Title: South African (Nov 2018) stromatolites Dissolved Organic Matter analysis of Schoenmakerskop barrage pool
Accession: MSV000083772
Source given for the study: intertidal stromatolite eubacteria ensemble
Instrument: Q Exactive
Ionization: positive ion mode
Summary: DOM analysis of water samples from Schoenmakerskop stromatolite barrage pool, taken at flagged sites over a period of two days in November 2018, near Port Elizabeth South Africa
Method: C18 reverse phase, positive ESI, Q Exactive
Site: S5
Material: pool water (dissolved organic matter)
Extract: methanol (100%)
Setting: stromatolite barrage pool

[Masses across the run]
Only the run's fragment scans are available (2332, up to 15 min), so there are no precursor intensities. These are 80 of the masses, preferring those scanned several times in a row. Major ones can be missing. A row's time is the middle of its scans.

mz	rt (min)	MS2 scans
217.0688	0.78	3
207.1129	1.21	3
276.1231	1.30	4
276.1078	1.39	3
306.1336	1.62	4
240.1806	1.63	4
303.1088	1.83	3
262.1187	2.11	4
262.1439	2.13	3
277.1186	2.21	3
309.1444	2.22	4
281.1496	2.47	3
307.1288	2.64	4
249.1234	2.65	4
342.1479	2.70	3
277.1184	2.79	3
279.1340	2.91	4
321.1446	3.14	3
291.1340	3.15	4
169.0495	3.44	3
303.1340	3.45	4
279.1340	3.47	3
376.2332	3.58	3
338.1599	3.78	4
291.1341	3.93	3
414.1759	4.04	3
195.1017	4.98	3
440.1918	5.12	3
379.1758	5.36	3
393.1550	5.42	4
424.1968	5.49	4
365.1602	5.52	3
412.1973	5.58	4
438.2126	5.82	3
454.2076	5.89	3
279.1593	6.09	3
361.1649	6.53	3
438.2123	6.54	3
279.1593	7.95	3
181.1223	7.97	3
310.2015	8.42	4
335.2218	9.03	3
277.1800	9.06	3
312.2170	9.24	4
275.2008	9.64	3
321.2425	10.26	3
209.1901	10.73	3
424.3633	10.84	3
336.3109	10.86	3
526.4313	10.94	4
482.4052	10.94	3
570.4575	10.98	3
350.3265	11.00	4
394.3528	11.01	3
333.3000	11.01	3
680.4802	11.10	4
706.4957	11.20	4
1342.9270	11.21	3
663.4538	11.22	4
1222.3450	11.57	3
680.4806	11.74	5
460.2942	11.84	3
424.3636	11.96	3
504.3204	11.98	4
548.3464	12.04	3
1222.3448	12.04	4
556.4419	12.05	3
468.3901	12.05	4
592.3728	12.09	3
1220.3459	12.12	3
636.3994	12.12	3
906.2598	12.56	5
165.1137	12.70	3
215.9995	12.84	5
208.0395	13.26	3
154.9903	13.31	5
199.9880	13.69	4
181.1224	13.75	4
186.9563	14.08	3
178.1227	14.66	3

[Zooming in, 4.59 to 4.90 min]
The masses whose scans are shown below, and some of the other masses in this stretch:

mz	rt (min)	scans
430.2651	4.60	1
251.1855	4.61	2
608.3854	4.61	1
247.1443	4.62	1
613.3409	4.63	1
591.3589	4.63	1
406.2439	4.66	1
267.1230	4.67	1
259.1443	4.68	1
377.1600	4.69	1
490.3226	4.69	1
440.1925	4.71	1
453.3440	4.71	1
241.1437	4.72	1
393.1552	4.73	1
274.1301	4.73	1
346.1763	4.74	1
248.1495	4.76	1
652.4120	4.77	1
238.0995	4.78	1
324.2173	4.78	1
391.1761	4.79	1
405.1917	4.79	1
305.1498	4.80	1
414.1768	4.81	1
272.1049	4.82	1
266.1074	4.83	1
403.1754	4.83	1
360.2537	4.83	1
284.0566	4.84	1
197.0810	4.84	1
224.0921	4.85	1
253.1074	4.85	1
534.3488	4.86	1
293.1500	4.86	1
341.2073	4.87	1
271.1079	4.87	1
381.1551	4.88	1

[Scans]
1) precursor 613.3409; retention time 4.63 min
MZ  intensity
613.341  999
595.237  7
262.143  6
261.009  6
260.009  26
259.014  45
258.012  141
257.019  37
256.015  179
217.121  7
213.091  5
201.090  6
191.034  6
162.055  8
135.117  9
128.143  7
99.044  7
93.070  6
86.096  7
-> Tentative composition C26H54NaO14+. Another ion of the same compound would help confirm this.

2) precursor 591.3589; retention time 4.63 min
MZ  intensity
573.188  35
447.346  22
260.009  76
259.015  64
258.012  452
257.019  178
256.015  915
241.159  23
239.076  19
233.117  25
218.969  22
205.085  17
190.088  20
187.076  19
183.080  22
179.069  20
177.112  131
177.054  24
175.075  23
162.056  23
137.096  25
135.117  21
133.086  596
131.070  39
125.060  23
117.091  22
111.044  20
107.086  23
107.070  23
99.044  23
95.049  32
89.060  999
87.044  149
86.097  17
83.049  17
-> [M+H]+ of C26H54O14; best candidate, uncertain: HO-PEG13-OH, OCCOCCOCCOCCOCCOCCOCCOCCOCCOCCOCCOCCOCCO. Likely class: Organooxygen compounds.
Peak formulas, by exact mass:
177.112 = C8H17O4+
133.086 = C6H13O3+
89.060 = C4H9O2+
87.044 = C4H7O2+
Ranked candidates for C26H54O14 [M+H]+:
HO-PEG13-OH, OCCOCCOCCOCCOCCOCCOCCOCCOCCOCCOCCOCCOCCO (0.60)
something else (0.40)

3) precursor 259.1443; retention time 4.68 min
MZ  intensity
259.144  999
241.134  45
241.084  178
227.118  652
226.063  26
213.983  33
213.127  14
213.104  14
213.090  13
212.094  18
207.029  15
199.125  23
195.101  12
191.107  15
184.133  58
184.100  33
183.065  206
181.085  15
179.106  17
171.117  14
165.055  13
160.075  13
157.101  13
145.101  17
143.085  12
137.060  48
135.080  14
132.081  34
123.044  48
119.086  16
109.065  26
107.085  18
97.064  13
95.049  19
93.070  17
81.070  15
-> Likely formula C15H18N2O2 ([M+H]+, ion C15H19N2O2+). This scan alone may not settle the call.
Peak formulas, by exact mass:
259.144 = C15H19N2O2+ (precursor)
241.134 = C15H17N2O+ loss of H2O
227.118 = C14H15N2O+ loss of CH4O
137.060 = C8H9O2+ loss of C7H10N2
132.081 = C9H10N+ loss of C6H9NO2
123.044 = C7H7O2+ loss of C8H12N2
109.065 = C7H9O+ loss of C8H10N2O

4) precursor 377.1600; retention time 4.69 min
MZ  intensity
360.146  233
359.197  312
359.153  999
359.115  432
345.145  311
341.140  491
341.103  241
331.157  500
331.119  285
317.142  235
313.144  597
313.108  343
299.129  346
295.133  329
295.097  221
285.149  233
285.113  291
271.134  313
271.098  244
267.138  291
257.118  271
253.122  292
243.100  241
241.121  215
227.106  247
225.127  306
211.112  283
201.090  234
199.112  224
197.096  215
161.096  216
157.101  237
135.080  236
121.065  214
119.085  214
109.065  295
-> Mass differences fit C2H6O to 331.119, CH2O2 + H2O to 313.144, C6H12O6 to 197.096. Low-mass fragments fit 157.101 C12H13+, 135.080 C9H11O+, 121.065 C8H9O+, 119.085 C9H11+, 109.065 C7H9O+. No formula scored well. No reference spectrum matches.

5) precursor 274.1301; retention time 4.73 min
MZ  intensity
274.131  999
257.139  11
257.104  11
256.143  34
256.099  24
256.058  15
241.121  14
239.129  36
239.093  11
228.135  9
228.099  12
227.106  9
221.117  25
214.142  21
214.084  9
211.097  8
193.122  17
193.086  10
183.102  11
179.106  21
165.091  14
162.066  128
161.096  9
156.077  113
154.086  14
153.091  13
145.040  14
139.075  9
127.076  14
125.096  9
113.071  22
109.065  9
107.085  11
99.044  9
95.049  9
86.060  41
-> [M+H]+ of C13H15N5O2; best candidate, uncertain: 6-anilino-4-morpholin-4-yl-1H-1,3,5-triazin-2-one, O=c1nc(N2CCOCC2)nc(Nc2ccccc2)[nH]1.
Peak formulas, by exact mass:
274.131 = C13H16N5O2+ (precursor)
239.093 = C13H11N4O+ loss of H2O + NH3
165.091 = C10H13O2+ loss of C3H3N5
162.066 = C8H8N3O+ loss of C5H8N2O
156.077 = C6H10N3O2+ loss of C7H6N2
154.086 = C8H12NO2+ loss of C5H4N4
153.091 = C9H13O2+ loss of C4H3N5
145.040 = C8H5N2O+ loss of C5H11N3O
139.075 = C8H11O2+ loss of C5H5N5
127.076 = C7H11O2+ loss of C6H5N5
125.096 = C8H13O+ loss of C5H3N5O
113.071 = C5H9N2O+ loss of C8H7N3O
109.065 = C7H9O+ loss of C6H7N5O
107.085 = C8H11+ loss of C5H5N5O2
99.044 = C5H7O2+ loss of C8H9N5
95.049 = C6H7O+ loss of C7H9N5O
86.060 = C4H8NO+ loss of C9H8N4O
Ranked candidates for C13H15N5O2 [M+H]+:
6-anilino-4-morpholin-4-yl-1H-1,3,5-triazin-2-one, O=c1nc(N2CCOCC2)nc(Nc2ccccc2)[nH]1 (0.69)
something else (0.31)

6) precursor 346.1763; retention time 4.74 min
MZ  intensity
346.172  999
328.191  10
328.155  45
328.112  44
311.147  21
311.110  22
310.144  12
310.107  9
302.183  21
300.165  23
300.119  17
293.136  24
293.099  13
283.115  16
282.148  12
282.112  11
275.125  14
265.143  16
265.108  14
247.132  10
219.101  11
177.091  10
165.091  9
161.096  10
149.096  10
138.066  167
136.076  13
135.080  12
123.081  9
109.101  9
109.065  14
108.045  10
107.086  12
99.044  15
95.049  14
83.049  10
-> Low-mass fragments fit 165.091 C10H13O2+, 149.096 C10H13O+, 138.066 C6H8N3O+, 136.076 C8H10NO+, 135.080 C9H11O+, 123.081 C8H11O+, 109.101 C8H13+, 109.065 C7H9O+, 108.045 C6H6NO+, 107.086 C8H11+, 99.044 C5H7O2+, 95.049 C6H7O+, 83.049 C5H7O+. Ranked ion formulas (unconfirmed): C18H24N3O4+, score 0.13. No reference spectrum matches.

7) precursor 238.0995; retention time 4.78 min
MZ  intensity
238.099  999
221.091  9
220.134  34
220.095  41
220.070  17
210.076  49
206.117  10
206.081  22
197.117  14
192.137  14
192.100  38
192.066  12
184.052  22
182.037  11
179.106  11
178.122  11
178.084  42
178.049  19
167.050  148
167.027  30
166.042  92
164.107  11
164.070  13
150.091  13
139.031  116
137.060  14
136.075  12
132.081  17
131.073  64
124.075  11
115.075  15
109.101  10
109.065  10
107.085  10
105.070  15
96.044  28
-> Likely formula C13H18ClNO2 ([M+H-H2O]+, ion C13H17ClNO+).
Peak formulas, by exact mass:
238.099 = C13H17ClNO+ (precursor)
184.052 = C9H11ClNO+ loss of C4H6
182.037 = C9H9ClNO+ loss of C4H8
178.122 = C11H16NO+ loss of C2HCl
167.050 = C9H10ClN+•
166.042 = C9H9ClN+ loss of C4H8O
164.107 = C10H14NO+ loss of C3H3Cl
150.091 = C9H12NO+ loss of C4H5Cl
139.031 = C8H8Cl+ loss of C5H9NO
136.075 = C8H10NO+ loss of C5H7Cl
132.081 = C9H10N+ loss of C4H7ClO
131.073 = C9H9N+•
124.075 = C7H10NO+ loss of C6H7Cl
109.101 = C8H13+ loss of C5H4ClNO
109.065 = C7H9O+ loss of C6H8ClN
107.085 = C8H11+ loss of C5H6ClNO
105.070 = C8H9+ loss of C5H8ClNO
96.044 = C5H6NO+ loss of C8H11Cl
Ranked candidates for C13H18ClNO2 [M+H-H2O]+:
Radafaxine, CC1NC(C)(C)COC1(O)c1cccc(Cl)c1 (0.25)
hydroxybupropion, CC(NC(C)(C)CO)C(=O)c1cccc(Cl)c1 (0.18)
2-(4-chlorophenyl)-3,5,5-trimethylmorpholin-2-ol, CC1NC(C)(C)COC1(O)c1ccc(Cl)cc1 (0.03)
something else (0.54)

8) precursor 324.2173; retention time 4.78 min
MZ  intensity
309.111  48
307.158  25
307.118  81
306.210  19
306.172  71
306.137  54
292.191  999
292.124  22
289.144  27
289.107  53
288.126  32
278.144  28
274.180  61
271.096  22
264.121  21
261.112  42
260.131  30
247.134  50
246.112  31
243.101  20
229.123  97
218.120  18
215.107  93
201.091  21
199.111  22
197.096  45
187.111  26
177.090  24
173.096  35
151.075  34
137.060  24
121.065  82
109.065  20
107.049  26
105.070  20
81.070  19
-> Tentative composition C18H30NO4+.
Peak formulas, by exact mass:
292.191 = C17H26NO3+ loss of CH4O
274.180 = C17H24NO2+
247.134 = C15H19O3+
229.123 = C15H17O2+
121.065 = C8H9O+

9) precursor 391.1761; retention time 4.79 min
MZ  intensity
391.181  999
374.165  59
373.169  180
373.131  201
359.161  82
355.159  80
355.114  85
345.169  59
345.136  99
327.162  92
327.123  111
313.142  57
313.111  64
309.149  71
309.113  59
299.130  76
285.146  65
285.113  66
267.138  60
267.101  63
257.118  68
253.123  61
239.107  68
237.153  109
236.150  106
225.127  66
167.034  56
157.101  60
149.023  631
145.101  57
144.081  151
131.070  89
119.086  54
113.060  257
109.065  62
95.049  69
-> Likely calcium adduct ion: CaC18H32O5Na+.

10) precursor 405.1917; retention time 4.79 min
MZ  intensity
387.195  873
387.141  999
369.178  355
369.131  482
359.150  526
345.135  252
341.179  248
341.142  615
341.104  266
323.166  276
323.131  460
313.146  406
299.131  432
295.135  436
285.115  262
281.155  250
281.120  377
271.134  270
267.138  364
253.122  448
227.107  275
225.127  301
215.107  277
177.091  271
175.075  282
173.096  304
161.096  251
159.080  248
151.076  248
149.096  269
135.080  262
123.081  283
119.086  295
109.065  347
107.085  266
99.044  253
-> Reads as metal adduct ion.

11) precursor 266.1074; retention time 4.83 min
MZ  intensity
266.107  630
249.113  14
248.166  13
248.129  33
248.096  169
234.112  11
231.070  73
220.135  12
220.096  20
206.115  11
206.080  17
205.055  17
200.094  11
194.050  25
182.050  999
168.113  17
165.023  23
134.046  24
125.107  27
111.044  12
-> Likely CSc1nc(NCC=C(C)CO)c2[nH]cnc2n1 (C11H15N5OS, [M+H]+). Likely class: Imidazopyrimidines.
Peak formulas, by exact mass:
266.107 = C11H16N5OS+ (precursor)
248.096 = C11H14N5S+ loss of H2O
231.070 = C11H11N4S+ loss of H2O + NH3
182.050 = C6H8N5S+ from *Nc1nc(SC)nc2nc[nH]c12
Ranked candidates for C11H15N5OS [M+H]+:
CSc1nc(NCC=C(C)CO)c2[nH]cnc2n1 (0.80)
something else (0.20)

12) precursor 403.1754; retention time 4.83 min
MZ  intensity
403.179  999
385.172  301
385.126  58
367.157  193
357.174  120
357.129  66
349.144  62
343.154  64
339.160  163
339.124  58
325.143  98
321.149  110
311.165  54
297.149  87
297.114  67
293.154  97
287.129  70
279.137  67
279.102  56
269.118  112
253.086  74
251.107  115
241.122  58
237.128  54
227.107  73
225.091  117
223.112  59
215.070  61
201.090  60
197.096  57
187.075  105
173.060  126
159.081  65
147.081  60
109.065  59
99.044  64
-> Mass differences fit 3 H2O to 349.144, C2H4O2 to 343.154, CH2O2 + H2O to 339.160, C6H12O6 to 223.112. Low-mass fragments fit 109.065 C7H9O+, 99.044 C5H7O2+. No formula scored well. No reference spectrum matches.

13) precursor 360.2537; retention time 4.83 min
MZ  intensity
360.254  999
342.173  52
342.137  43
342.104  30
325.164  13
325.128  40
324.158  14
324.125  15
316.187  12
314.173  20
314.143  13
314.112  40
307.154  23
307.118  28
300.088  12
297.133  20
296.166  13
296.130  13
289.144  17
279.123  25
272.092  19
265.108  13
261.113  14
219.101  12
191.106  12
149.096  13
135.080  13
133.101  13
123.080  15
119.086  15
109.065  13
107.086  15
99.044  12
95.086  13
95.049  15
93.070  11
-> Low-mass fragments fit 149.096 C10H13O+, 135.080 C9H11O+, 133.101 C10H13+, 123.080 C8H11O+, 119.086 C9H11+, 109.065 C7H9O+, 107.086 C8H11+, 99.044 C5H7O2+, 95.086 C7H11+, 95.049 C6H7O+, 93.070 C7H9+. No formula scored well. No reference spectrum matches.

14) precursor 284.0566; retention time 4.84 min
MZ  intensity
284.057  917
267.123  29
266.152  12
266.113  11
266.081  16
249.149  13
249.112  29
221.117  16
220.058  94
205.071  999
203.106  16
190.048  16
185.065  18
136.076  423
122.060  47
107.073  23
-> [M+H]+ of C10H12F3NO3S; best candidate, uncertain: Cc1c(OCC(F)(F)F)ccnc1CS(C)(=O)=O. Likely class: Pyridines and derivatives.
Peak formulas, by exact mass:
284.057 = C10H13F3NO3S+ (precursor)
220.058 = C9H9F3NO2+ loss of CH4OS
205.071 = C9H10F3NO+•
136.076 = C8H10NO+ loss of C2H3F3O2S
122.060 = C7H8NO+ loss of C3H5F3O2S
Ranked candidates for C10H12F3NO3S [M+H]+:
Cc1c(OCC(F)(F)F)ccnc1CS(C)(=O)=O (0.56)
Cc1c(OCC(F)(F)F)ccnc1CS(=O)CO (0.08)
something else (0.36)

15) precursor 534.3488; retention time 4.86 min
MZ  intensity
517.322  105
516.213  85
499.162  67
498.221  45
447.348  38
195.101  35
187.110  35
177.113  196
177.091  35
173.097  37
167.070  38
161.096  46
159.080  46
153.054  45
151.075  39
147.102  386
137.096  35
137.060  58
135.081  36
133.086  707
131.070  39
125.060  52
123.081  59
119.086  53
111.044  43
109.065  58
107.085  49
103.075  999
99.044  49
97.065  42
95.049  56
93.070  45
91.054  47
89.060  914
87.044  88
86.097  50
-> Likely COCCOCCOCCOCCOCCOCCOCCOCCOCCOCCOCCO (C23H48O12, [M+NH4]+). Likely class: Organooxygen compounds.
Peak formulas, by exact mass:
517.322 = C23H49O12+ loss of NH3
177.113 = C8H17O4+
161.096 = C11H13O+
159.080 = C11H11O+
153.054 = C8H9O3+
147.102 = C7H15O3+ from *CCOCCOCCOC
137.060 = C8H9O2+
133.086 = C6H13O3+
125.060 = C7H9O2+
123.081 = C8H11O+
119.086 = C9H11+
111.044 = C6H7O2+
109.065 = C7H9O+
107.085 = C8H11+
103.075 = C5H11O2+ from *CCOCCOC
99.044 = C5H7O2+
97.065 = C6H9O+
95.049 = C6H7O+
93.070 = C7H9+
91.054 = C7H7+
89.060 = C4H9O2+
87.044 = C4H7O2+
Ranked candidates for C23H48O12 [M+NH4]+:
COCCOCCOCCOCCOCCOCCOCCOCCOCCOCCOCCO (0.74)
something else (0.26)

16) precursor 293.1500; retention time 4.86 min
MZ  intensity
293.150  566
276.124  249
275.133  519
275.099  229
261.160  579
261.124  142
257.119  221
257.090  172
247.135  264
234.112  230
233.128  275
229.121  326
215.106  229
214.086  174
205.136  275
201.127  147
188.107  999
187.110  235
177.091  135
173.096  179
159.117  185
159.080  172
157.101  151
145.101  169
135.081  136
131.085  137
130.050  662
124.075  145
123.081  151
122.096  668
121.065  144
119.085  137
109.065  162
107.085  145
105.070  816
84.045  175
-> Tentative composition C15H21N2O4+. This scan alone may not settle the call.
Peak formulas, by exact mass:
293.150 = C15H21N2O4+ (precursor)
276.124 = C15H18NO4+ loss of NH3
261.124 = C14H17N2O3+ loss of CH4O
234.112 = C13H16NO3+ loss of C2H5NO
233.128 = C13H17N2O2+ loss of C2H4O2
215.106 = C14H15O2+ loss of CH6N2O2
214.086 = C13H12NO2+
201.127 = C14H17O+ loss of CH4N2O3
188.107 = C12H14NO+ loss of C3H7NO3
177.091 = C11H13O2+ loss of C4H8N2O2
173.096 = C12H13O+ loss of C3H8N2O3
159.117 = C12H15+ loss of C3H6N2O4
159.080 = C11H11O+ loss of C4H10N2O3
157.101 = C12H13+ loss of C3H8N2O4
145.101 = C11H13+ loss of C4H8N2O4
135.081 = C9H11O+ loss of C6H10N2O3
131.085 = C10H11+ loss of C5H10N2O4
130.050 = C5H8NO3+ loss of C10H13NO
124.075 = C7H10NO+ loss of C8H11NO3
123.081 = C8H11O+ loss of C7H10N2O3
122.096 = C8H12N+ loss of C7H9NO4
121.065 = C8H9O+ loss of C7H12N2O3
119.085 = C9H11+ loss of C6H10N2O4
109.065 = C7H9O+ loss of C8H12N2O3
107.085 = C8H11+ loss of C7H10N2O4
105.070 = C8H9+ loss of C7H12N2O4
84.045 = C4H6NO+

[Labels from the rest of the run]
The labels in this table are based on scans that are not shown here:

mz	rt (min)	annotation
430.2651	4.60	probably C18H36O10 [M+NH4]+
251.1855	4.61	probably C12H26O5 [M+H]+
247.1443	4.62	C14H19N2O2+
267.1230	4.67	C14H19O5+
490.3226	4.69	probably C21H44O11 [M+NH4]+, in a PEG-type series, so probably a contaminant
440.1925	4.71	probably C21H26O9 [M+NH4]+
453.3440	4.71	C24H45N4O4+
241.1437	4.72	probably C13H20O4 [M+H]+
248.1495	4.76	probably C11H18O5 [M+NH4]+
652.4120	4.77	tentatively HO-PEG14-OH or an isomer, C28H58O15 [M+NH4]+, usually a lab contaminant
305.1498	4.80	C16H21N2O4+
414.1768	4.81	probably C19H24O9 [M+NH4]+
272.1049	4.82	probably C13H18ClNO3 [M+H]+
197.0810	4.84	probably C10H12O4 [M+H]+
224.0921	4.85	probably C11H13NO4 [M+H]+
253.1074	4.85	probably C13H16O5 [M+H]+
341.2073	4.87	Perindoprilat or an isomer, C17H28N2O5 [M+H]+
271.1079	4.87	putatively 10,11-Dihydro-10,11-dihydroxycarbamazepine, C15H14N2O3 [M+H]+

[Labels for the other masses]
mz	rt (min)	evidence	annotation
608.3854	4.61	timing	probably [M+NH4]+ of the molecule that gives 591.3589 (tentatively HO-PEG13-OH), usually a lab contaminant
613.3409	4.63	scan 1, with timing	probably [M+Na]+ of the molecule that gives 591.3589 (tentatively HO-PEG13-OH), usually a lab contaminant
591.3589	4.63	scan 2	tentatively HO-PEG13-OH, C26H54O14 [M+H]+, usually a lab contaminant
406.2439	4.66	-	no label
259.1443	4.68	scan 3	probably C15H18N2O2 [M+H]+
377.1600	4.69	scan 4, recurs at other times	no label (perhaps background, or a peak's tail)
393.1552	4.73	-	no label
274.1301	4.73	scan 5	tentatively 6-anilino-4-morpholin-4-yl-1H-1,3,5-triazin-2-one, C13H15N5O2 [M+H]+
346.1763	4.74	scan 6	no label
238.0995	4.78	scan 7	probably C13H18ClNO2 [M+H-H2O]+
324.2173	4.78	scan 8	tentatively C18H30NO4+
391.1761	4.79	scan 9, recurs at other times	probably a calcium adduct ion (perhaps background, or a peak's tail)
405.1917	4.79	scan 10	probably a metal adduct ion
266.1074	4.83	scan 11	likely CSc1nc(NCC=C(C)CO)c2[nH]cnc2n1, C11H15N5OS [M+H]+
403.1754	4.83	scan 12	no label
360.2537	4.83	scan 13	no label
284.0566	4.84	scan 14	tentatively Cc1c(OCC(F)(F)F)ccnc1CS(C)(=O)=O, C10H12F3NO3S [M+H]+
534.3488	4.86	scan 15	likely COCCOCCOCCOCCOCCOCCOCCOCCOCCOCCOCCO, C23H48O12 [M+NH4]+, usually a lab contaminant
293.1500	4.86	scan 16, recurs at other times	tentatively C15H21N2O4+ (perhaps background, or a peak's tail)
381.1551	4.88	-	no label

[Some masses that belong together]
- At 4.63 min, 3 masses probably come from one molecule, tentatively HO-PEG13-OH (C26H54O14), usually a lab contaminant: 591.3589 [M+H]+, 613.3409 [M+Na]+ and 608.3854 [M+NH4]+.